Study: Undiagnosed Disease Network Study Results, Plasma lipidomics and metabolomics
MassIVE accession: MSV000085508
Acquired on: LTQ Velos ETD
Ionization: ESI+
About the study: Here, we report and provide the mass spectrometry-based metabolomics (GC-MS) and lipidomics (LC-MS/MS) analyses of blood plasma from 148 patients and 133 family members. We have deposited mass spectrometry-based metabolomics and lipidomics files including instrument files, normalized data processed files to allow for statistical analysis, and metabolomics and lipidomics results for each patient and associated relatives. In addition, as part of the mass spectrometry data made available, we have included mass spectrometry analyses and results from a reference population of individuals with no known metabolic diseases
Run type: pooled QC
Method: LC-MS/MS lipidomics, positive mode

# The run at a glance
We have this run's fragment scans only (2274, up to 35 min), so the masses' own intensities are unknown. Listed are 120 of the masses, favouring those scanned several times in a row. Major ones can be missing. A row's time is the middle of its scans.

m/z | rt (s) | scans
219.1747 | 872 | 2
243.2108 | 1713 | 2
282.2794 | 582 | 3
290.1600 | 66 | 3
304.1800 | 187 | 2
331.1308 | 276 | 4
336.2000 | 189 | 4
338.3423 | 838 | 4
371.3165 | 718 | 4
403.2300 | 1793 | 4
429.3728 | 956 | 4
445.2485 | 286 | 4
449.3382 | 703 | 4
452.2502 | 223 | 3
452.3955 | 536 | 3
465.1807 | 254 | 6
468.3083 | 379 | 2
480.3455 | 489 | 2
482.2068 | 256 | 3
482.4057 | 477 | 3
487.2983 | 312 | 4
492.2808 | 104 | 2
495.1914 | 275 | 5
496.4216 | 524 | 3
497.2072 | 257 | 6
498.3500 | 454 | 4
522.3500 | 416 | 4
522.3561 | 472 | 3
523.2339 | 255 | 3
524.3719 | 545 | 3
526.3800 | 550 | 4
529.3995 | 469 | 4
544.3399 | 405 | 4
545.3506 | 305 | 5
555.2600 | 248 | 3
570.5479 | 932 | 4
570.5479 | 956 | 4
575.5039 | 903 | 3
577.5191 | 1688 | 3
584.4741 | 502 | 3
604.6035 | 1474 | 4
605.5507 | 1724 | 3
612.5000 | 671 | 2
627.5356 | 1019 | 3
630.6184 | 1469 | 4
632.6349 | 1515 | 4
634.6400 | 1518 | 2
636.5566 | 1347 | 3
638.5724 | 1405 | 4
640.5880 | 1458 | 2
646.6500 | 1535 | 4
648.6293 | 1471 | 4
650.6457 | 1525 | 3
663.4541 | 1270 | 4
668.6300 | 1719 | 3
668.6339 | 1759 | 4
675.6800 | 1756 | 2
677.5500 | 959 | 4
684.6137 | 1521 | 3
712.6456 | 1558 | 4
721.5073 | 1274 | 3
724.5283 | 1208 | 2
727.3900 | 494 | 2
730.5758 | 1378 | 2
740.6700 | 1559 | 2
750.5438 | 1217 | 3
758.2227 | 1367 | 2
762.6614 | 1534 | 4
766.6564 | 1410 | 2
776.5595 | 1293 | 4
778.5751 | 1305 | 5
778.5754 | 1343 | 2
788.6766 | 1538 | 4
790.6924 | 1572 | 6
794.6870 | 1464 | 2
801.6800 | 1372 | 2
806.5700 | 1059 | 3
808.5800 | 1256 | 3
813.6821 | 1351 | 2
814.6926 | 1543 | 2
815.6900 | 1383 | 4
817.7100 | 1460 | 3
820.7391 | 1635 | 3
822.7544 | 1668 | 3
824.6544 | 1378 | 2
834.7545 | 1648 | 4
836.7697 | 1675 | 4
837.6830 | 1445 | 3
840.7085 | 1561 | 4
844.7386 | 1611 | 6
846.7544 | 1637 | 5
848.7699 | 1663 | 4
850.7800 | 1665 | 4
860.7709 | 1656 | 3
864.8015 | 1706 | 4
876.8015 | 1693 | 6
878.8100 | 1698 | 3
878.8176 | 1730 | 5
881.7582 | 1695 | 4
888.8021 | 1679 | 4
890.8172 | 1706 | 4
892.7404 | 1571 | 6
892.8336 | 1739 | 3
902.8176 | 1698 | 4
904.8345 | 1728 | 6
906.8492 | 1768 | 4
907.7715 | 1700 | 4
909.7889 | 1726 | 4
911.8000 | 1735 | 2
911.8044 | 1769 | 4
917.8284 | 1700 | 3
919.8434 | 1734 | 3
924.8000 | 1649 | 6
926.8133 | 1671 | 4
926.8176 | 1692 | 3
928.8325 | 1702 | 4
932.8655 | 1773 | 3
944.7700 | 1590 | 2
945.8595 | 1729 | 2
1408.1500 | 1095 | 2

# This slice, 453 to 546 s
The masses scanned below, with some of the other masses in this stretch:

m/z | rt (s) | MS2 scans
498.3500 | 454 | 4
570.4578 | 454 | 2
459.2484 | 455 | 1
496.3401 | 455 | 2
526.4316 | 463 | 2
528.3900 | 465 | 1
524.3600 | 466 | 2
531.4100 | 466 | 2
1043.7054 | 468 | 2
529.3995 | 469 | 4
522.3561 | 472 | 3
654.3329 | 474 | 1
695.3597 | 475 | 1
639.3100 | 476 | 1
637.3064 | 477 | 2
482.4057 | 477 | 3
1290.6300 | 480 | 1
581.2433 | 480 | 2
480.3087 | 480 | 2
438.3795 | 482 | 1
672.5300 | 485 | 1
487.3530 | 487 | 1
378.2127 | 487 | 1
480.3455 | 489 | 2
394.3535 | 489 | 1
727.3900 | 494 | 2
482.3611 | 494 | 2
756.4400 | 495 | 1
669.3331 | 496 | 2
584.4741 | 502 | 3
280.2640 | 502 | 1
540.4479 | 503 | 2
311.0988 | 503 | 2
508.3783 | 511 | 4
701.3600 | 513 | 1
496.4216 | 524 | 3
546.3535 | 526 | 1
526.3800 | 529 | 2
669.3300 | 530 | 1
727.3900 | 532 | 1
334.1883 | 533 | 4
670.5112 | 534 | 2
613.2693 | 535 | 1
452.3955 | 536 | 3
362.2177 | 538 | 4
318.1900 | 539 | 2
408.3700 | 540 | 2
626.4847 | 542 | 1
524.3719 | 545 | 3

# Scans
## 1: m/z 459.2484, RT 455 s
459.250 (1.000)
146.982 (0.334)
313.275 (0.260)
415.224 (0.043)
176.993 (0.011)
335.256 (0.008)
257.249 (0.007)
Tentatively C=COP(=O)(O)OCC(O)COC(=O)CCCCCCCCCCCCCCC or a related isomer (C21H41O7P, [M+Na]+). (p = 0.51).
Ranked candidates for C21H41O7P [M+Na]+: C=COP(=O)(O)OCC(O)COC(=O)CCCCCCCCCCCCCCC, p=0.25 | CCCCCCCCCCCCCCCC(=O)OCC(O)COP1(=O)OCCO1 (in silico), p=0.10 | not listed, p=0.65
Peaks: 146.982 C2H5NaO4P+ | 313.275 C19H37O3+ | 459.250 C21H41NaO7P+ precursor

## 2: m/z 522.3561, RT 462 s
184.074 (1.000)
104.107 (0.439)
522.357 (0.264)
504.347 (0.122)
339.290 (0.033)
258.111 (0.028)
LPC 18:1, C26H52NO7P, [M+H]+; lysophosphatidylcholine by its class-specific fragments. Double-bond position and branching are not determined.
Peaks: 104.107 C5H14NO+ | 184.074 C5H15NO4P+ | 504.347 C26H51NO6P+ (loss of H2O) | 522.357 C26H53NO7P+ precursor

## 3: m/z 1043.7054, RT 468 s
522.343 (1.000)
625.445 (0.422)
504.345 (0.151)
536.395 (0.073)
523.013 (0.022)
Elutes with scan 2, and together they fit one molecule, C26H52NO7P, as [M+H]+ there and [2M+H]+ here. The ion is then C52H105N2O14P2+.

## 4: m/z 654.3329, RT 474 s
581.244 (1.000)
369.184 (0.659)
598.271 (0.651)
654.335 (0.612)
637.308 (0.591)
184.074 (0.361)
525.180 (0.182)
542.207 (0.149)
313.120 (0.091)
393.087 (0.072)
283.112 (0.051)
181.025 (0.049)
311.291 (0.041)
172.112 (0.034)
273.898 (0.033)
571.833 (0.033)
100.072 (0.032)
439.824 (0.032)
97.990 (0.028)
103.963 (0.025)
Ion formula probably C33H54NO8P2+. A better scan would help confirm this. (p = 0.74).
Peaks: 184.074 C5H15NO4P+ | 283.112 C21H15O+ | 313.120 C15H22O5P+ | 369.184 C19H30O5P+ | 393.087 C15H23O8P2+ | 525.180 C25H35O8P2+ | 542.207 C25H38NO8P2+ | 581.244 C29H43O8P2+ (loss of C4H11N) | 598.271 C29H46NO8P2+ (loss of C4H8) | 637.308 C33H51O8P2+ (loss of NH3) | 654.335 C33H54NO8P2+ precursor

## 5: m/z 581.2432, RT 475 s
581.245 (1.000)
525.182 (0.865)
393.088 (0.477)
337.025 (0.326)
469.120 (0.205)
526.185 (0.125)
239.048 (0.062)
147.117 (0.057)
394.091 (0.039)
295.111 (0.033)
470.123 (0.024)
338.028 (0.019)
Mass differences fit C4H8 to 525.182. Small ions: 147.117 C11H15+. No confident formula. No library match.

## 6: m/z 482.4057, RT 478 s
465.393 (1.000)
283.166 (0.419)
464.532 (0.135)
The ion is C25H56NO7+. A better scan would help confirm this. Some main peaks are unassigned, so the spectrum may be mixed.

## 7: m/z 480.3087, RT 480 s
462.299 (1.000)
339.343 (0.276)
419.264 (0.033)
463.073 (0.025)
Tentatively the lipid LPE 18:1 (C23H46NO7P, [M+H]+). A better scan would help confirm this. (p = 0.67).
Peaks: 462.299 C23H45NO6P+ (loss of H2O)

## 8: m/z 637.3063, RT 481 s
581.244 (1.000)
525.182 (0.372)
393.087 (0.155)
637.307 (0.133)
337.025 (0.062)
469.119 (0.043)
Ion formula probably C33H51O8P2+. This ion alone may not settle the call. (p = 0.69).
Peaks: 337.025 C11H15O8P2+ | 393.087 C15H23O8P2+ | 469.119 C21H27O8P2+ | 525.182 C25H35O8P2+ | 581.244 C29H43O8P2+ (loss of C4H8) | 637.307 C33H51O8P2+ precursor

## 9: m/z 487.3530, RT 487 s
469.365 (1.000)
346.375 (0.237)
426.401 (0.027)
Ion formula probably C29H47N2O4+. A better scan would help confirm this. Some main peaks are unassigned, so the spectrum may be mixed.

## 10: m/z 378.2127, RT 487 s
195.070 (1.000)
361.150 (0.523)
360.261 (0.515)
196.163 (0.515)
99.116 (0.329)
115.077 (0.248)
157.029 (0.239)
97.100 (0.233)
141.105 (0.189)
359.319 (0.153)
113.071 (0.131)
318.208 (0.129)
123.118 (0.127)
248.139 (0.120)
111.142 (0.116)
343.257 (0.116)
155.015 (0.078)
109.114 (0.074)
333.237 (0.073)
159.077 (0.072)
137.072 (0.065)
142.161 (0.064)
Ion formula probably C17H32NO8+. A better scan would help confirm this. Some main peaks are unassigned, so the spectrum may be mixed.

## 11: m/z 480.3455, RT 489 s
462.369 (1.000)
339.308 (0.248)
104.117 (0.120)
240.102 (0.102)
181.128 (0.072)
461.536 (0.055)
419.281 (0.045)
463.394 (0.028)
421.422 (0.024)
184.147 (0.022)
Ion formula probably C24H51NO6P+. A better scan would help confirm this.

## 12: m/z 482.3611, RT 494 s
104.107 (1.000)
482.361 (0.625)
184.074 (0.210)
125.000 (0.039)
Probably LPC O-16:0, C24H52NO6P, as [M+H]+. (p = 0.84).
Peaks: 104.107 C5H14NO+ | 184.074 C5H15NO4P+ | 482.361 C24H53NO6P+ precursor

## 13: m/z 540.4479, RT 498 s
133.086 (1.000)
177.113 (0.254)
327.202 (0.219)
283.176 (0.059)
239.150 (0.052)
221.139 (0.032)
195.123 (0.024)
Tentatively CCCCCCCCCCCCCCOCCOCCOCCOCCOCCOCCOCCO or a related isomer (C28H58O8, [M+NH4]+). (p = 0.51). Likely class: Organooxygen compounds.
Peaks: 239.150 C10H23O6+ | 283.176 C12H27O7+ | 327.202 C14H31O8+

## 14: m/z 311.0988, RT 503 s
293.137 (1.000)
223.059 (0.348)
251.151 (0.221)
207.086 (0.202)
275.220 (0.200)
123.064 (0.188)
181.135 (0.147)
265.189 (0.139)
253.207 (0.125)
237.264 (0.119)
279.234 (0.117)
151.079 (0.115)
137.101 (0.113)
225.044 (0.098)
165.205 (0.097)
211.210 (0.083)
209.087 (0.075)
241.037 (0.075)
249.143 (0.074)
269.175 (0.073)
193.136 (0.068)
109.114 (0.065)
Reads as siloxane background ion. A better scan would help confirm this. (p = 0.93)

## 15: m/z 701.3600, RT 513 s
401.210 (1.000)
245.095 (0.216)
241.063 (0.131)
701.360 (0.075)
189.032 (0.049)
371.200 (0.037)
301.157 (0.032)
Ion formula probably C35H59O10P2+. (p = 0.75).
Peaks: 189.032 C7H10O4P+ | 241.063 C11H14O4P+ | 245.095 C11H18O4P+ | 401.210 C20H34O6P+ | 701.360 C35H59O10P2+ precursor

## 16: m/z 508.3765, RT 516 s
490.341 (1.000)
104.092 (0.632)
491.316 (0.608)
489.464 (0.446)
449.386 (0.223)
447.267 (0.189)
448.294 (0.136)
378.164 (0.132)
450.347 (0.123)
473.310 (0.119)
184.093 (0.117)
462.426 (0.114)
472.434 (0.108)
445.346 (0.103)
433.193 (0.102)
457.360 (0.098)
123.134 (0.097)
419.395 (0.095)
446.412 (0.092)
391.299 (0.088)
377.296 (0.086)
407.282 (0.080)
Ion formula probably C26H55NO6P+. A better scan would help confirm this.

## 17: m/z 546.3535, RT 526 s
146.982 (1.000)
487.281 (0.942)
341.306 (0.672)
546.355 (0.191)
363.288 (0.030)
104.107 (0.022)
Probably LPC 18:0, C26H54NO7P, as [M+Na]+. (p = 0.74).
Peaks: 146.982 C2H5NaO4P+ | 341.306 C21H41O3+ | 487.281 C23H45NaO7P+ (loss of C3H9N) | 546.355 C26H54NNaO7P+ precursor

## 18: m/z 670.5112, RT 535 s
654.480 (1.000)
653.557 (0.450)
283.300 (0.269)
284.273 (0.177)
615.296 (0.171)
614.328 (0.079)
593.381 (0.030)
The ion is C34H72NO11+. (p = 0.92). Likely class: Fatty Acyls. A better scan would help confirm this.
Peaks: 283.300 C19H39O+ | 654.480 C33H68NO11+ (loss of CH4)

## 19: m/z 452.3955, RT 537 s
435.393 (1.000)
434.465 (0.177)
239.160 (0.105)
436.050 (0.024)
Ion formula probably C24H54NO6+. A better scan would help confirm this.

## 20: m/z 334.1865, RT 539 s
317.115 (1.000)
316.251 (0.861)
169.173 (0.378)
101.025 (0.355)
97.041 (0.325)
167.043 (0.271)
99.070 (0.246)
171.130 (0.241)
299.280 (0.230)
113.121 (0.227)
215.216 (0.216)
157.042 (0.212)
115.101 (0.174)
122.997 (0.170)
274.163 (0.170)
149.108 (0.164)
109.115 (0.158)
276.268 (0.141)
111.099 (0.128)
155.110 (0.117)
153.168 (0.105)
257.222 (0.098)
Small ions: 149.108 C9H13N2+. No confident formula. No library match.

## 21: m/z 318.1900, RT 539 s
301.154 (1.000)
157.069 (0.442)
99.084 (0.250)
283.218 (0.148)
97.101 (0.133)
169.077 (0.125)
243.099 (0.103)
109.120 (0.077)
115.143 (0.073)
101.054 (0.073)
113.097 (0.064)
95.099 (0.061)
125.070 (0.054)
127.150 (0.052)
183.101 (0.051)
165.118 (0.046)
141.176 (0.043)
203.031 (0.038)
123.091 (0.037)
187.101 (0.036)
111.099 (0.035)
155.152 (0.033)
The ion is C15H28NO6+. A better scan would help confirm this.

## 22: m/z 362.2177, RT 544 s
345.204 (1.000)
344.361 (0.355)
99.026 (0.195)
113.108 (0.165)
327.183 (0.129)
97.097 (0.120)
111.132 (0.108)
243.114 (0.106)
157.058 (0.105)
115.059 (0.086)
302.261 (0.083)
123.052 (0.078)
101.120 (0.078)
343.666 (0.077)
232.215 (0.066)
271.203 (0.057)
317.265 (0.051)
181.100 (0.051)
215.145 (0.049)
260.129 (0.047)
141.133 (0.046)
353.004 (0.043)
The ion is C17H32NO7+. A better scan would help confirm this.

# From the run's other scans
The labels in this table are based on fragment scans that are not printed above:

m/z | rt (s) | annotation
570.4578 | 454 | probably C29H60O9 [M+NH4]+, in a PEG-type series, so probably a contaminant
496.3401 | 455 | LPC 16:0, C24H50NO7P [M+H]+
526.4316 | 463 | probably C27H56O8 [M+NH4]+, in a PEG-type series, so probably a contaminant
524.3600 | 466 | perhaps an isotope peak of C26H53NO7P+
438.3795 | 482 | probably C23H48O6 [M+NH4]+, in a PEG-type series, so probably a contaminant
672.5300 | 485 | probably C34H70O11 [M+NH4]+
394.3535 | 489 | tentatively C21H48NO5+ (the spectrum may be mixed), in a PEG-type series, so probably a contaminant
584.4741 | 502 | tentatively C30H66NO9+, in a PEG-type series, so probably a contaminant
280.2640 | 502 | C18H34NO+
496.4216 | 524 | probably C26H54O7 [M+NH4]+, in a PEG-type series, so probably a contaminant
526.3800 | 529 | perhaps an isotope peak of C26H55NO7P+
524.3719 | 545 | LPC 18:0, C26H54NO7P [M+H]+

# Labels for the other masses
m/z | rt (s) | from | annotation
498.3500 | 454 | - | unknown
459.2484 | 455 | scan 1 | tentatively C=COP(=O)(O)OCC(O)COC(=O)CCCCCCCCCCCCCCC or an isomer, C21H41O7P [M+Na]+
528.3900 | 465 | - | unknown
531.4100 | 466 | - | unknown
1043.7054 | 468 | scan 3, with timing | probably [2M+H]+ of the molecule that gives 522.3561 (LPC 18:1)
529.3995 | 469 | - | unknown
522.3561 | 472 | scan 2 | LPC 18:1, C26H52NO7P [M+H]+
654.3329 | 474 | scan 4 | tentatively C33H54NO8P2+
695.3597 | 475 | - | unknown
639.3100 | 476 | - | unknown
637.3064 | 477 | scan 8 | tentatively C33H51O8P2+
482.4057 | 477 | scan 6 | probably C25H56NO7+ (the spectrum may be mixed), in a PEG-type series, so probably a contaminant
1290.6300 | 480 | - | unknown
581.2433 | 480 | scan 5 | unknown
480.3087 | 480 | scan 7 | tentatively LPE 18:1, C23H46NO7P [M+H]+
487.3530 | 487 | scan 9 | tentatively C29H47N2O4+ (the spectrum may be mixed)
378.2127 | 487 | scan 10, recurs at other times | tentatively C17H32NO8+ (the spectrum may be mixed) (perhaps background, or a peak's tail)
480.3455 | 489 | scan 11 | tentatively C24H51NO6P+
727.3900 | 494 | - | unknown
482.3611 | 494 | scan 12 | likely LPC O-16:0, C24H52NO6P [M+H]+
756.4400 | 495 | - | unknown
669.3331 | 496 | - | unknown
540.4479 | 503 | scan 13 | tentatively CCCCCCCCCCCCCCOCCOCCOCCOCCOCCOCCOCCO or an isomer, C28H58O8 [M+NH4]+, usually a lab contaminant
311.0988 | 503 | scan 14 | probably a siloxane background ion
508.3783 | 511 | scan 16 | tentatively C26H55NO6P+
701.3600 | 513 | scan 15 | tentatively C35H59O10P2+
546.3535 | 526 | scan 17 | likely LPC 18:0, C26H54NO7P [M+Na]+
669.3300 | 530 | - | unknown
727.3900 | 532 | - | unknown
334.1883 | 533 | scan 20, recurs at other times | unknown (perhaps background, or a peak's tail)
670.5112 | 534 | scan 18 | probably C34H72NO11+
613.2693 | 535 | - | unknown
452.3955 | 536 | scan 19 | tentatively C24H54NO6+, in a PEG-type series, so probably a contaminant
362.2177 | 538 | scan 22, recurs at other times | probably C17H32NO7+ (perhaps background, or a peak's tail)
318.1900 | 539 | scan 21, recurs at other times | probably C15H28NO6+ (perhaps background, or a peak's tail)
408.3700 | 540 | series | likely an ethoxylated polymer, one of a series 44.026 Da apart in neutral mass
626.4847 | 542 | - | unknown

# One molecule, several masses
- At 472 s, 2 masses probably come from one molecule, LPC 18:1 (C26H52NO7P): 522.3561 [M+H]+ and 1043.7054 [2M+H]+.